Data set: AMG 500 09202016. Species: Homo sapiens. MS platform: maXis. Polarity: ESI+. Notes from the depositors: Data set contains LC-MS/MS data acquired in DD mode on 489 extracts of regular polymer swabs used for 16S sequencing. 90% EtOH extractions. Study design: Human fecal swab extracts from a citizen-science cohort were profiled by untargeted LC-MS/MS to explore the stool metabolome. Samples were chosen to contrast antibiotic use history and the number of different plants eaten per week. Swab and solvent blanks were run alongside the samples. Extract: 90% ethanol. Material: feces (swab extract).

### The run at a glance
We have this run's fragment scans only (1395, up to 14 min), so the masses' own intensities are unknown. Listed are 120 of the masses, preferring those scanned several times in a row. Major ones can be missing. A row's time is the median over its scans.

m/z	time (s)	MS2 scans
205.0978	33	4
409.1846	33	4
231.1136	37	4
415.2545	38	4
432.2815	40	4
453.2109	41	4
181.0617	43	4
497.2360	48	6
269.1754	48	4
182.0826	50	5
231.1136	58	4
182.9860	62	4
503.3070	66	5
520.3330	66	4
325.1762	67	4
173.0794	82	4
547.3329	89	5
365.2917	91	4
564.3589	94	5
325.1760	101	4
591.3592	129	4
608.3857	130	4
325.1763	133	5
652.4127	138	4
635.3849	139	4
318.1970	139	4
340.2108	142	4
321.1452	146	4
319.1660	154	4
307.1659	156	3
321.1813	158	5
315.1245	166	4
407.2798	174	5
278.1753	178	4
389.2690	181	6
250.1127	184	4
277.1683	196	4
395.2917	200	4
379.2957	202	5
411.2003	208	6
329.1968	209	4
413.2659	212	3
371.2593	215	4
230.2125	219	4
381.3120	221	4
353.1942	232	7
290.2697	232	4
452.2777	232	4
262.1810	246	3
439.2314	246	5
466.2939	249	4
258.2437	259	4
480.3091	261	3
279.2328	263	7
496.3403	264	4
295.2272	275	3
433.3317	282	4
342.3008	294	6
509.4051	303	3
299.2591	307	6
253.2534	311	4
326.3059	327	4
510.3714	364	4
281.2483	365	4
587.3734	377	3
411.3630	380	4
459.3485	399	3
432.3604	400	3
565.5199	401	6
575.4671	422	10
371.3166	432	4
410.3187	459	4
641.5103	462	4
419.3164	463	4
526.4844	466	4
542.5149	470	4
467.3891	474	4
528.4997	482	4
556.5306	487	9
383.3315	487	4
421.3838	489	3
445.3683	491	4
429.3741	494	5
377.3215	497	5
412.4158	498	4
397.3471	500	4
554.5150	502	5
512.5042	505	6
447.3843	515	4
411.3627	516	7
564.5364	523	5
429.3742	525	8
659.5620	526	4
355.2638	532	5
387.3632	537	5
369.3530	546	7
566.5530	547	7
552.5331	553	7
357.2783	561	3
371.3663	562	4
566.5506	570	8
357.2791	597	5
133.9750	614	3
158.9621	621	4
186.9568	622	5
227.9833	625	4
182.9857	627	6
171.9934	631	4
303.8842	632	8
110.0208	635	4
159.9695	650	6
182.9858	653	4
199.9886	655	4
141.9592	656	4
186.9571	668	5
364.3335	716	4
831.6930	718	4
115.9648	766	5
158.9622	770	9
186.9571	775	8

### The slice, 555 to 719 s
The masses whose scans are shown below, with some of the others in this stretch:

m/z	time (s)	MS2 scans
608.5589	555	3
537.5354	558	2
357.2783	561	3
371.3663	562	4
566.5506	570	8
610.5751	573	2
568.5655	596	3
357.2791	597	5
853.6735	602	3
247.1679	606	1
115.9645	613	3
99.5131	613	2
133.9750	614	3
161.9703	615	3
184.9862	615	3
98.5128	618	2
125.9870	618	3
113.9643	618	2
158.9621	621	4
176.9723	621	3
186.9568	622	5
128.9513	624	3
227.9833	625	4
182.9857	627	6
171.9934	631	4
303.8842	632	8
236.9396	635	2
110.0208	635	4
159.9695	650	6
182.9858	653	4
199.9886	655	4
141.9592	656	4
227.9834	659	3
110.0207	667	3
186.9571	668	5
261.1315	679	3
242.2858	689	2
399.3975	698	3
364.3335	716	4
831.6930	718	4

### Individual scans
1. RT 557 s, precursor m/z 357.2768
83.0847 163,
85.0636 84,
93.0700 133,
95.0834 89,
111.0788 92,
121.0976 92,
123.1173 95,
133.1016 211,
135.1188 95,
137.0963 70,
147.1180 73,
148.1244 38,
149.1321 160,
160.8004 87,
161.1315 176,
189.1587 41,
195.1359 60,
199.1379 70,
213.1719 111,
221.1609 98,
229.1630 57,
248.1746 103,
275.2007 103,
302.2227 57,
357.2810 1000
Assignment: By mass alone: 137.0963 C9H13O+, 133.1016 C10H13+, 123.1173 C9H15+, 121.0976 C4H13N2O2+, 93.0700 C7H9+.

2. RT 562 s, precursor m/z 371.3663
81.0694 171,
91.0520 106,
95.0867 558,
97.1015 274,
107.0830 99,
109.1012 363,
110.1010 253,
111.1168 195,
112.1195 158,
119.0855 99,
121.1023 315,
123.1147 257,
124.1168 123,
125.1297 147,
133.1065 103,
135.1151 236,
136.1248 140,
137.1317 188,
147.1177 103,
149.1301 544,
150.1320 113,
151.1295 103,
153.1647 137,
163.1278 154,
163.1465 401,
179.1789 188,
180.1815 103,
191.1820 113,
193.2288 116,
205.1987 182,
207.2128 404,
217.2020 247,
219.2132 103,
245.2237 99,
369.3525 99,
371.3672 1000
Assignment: Ion formula probably C27H47+. This scan alone may not settle the call.

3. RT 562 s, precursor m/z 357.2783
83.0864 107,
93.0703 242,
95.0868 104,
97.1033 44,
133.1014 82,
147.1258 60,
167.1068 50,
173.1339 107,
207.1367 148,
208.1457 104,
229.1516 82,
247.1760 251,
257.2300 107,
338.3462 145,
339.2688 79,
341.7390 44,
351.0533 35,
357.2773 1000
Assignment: Neutral losses: H2O to 339.2688. By mass alone: 133.1014 C10H13+, 93.0703 C7H9+, 83.0864 C6H11+.

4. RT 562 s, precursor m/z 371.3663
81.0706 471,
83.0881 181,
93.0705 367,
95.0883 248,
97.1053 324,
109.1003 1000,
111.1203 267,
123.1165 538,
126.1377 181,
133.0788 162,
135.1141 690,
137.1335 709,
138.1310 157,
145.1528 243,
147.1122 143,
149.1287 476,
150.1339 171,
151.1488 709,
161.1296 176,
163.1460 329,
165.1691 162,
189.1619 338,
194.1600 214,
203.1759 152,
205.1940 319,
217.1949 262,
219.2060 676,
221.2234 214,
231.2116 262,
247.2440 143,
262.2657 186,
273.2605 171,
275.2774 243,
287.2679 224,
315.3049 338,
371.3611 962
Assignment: Neutral losses: C4H8 to 315.3049. By mass alone: 151.1488 C11H19+, 149.1287 C6H17N2O2+, 137.1335 C10H17+, 93.0705 C7H9+, 81.0706 C6H9+.

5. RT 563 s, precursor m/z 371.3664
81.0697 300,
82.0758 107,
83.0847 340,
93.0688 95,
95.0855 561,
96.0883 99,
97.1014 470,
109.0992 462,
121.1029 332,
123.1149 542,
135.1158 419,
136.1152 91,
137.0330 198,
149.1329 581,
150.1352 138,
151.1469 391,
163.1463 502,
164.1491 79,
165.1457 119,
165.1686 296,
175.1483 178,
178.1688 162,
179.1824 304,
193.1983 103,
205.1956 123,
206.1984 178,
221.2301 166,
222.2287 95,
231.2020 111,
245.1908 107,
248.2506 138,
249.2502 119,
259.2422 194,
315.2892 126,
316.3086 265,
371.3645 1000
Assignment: By mass alone: 149.1329 C11H17+, 97.1014 C7H13+, 95.0855 C7H11+, 81.0697 C6H9+.

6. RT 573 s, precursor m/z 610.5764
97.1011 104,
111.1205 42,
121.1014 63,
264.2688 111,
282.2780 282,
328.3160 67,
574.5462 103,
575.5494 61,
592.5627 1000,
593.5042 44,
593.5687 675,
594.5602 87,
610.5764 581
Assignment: Ion formula probably C38H76NO4+.

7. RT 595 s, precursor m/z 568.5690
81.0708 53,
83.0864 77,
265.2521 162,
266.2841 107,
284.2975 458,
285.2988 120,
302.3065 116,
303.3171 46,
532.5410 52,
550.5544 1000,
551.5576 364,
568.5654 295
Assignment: The ion is C36H74NO3+. This scan alone may not settle the call.

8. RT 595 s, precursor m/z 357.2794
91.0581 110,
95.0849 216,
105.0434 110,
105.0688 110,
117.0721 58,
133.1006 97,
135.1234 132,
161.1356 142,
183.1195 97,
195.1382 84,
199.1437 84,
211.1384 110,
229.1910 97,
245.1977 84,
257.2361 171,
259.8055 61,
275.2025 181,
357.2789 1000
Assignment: The ion is C24H37O2+. This scan alone may not settle the call.

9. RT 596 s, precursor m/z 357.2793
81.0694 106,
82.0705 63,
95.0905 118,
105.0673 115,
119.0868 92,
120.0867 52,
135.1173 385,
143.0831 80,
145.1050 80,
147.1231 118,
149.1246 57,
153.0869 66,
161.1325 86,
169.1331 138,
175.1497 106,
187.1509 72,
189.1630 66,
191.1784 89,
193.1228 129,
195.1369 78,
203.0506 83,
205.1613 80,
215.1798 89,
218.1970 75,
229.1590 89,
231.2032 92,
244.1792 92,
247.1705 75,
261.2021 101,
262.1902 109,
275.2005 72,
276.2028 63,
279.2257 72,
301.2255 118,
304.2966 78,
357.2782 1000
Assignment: The ion is C24H37O2+.

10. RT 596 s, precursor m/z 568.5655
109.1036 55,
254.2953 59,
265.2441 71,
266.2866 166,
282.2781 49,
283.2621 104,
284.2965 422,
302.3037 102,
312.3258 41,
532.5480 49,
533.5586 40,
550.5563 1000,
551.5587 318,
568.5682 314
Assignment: Tentatively the lipid Cer 36:0;O2 (C36H73NO3, [M+H]+).
Peak assignments:
284.2965 C18H38NO+
532.5480 C36H70NO+ loss of 2 H2O
550.5563 C36H72NO2+ loss of H2O
568.5682 C36H74NO3+ (precursor)

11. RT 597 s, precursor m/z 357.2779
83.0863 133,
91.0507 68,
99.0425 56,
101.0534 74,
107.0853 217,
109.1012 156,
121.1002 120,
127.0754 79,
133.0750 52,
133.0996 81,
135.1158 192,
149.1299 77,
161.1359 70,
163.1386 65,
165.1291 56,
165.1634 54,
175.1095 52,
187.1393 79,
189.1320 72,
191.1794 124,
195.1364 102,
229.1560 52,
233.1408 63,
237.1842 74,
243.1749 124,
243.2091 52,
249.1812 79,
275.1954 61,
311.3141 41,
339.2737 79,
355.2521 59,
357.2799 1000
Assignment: The ion is C24H37O2+. This scan alone may not settle the call.

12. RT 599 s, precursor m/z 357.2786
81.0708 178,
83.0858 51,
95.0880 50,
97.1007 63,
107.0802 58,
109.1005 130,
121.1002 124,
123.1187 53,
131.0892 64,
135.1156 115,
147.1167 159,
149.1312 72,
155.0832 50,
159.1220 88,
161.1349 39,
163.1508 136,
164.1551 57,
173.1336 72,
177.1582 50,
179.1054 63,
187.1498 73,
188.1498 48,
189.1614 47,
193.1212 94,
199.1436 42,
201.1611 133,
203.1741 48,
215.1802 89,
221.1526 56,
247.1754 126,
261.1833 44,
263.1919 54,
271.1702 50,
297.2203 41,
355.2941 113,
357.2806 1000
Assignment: Ion formula probably C24H37O2+.

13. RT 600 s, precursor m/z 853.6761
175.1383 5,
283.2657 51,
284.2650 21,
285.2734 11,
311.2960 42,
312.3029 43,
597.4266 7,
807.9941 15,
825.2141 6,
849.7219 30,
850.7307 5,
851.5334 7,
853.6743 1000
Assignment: The ion is C48H94NaO10+. Another ion of the same compound would help confirm this.

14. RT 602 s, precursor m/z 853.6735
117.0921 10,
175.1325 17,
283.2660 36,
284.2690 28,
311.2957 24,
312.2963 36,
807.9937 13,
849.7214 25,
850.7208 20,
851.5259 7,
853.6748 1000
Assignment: The ion is C48H94NaO10+. Another ion of the same compound would help confirm this.

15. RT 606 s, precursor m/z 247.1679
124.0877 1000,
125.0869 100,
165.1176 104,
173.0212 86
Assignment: The ion is C12H19N6+.
Peak assignments:
124.0877 C6H10N3+ loss of C6H9N3

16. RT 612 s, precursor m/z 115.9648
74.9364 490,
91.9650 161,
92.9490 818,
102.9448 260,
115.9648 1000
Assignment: Likely inorganic or metal-containing ion.

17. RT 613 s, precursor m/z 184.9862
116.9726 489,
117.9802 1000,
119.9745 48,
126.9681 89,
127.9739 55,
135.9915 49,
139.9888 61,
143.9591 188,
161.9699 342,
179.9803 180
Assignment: Likely inorganic or metal-containing ion.

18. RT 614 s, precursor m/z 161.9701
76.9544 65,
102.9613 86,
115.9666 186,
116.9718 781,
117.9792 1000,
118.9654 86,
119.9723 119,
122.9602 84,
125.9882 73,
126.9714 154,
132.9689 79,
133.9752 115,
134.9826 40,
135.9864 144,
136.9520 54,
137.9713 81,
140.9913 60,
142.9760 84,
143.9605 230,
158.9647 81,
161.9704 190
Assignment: Likely inorganic or metal-containing ion.

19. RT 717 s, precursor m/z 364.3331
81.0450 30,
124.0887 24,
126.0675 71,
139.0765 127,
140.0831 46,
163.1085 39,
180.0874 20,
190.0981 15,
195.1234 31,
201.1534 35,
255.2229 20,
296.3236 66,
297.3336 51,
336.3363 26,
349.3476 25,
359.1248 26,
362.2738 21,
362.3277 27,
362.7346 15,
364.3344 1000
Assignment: By mass alone: 163.1085 C6H15N2O3+, 139.0765 C8H11O2+, 81.0450 C4H5N2+.

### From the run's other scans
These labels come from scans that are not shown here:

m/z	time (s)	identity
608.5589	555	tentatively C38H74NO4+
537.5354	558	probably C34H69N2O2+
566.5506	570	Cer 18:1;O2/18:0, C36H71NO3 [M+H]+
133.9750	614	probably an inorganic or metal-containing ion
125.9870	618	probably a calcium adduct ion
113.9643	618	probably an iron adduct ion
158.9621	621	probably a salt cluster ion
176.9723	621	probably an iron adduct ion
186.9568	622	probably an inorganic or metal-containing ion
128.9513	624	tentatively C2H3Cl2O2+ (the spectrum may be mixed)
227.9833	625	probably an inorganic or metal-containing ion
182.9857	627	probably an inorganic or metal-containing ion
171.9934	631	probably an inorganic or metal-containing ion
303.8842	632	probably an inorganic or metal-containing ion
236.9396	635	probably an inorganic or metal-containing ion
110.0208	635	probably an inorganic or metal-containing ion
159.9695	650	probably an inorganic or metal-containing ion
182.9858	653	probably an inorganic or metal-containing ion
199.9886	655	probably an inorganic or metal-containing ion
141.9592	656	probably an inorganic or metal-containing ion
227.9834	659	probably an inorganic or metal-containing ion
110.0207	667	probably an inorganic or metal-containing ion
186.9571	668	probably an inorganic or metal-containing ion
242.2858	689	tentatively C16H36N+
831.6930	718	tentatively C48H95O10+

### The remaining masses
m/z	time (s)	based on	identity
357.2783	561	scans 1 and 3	unknown
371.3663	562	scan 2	tentatively C27H47+
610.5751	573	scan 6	tentatively C38H76NO4+
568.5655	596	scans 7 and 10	tentatively Cer 36:0;O2, C36H73NO3 [M+H]+
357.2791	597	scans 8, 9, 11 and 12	probably C24H37O2+
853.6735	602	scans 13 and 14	probably C48H94NaO10+
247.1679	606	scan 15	C12H19N6+
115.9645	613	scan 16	probably an inorganic or metal-containing ion
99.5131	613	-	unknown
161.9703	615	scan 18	probably an inorganic or metal-containing ion
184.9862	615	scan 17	probably an inorganic or metal-containing ion
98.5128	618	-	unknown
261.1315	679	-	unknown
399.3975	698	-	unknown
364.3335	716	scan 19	unknown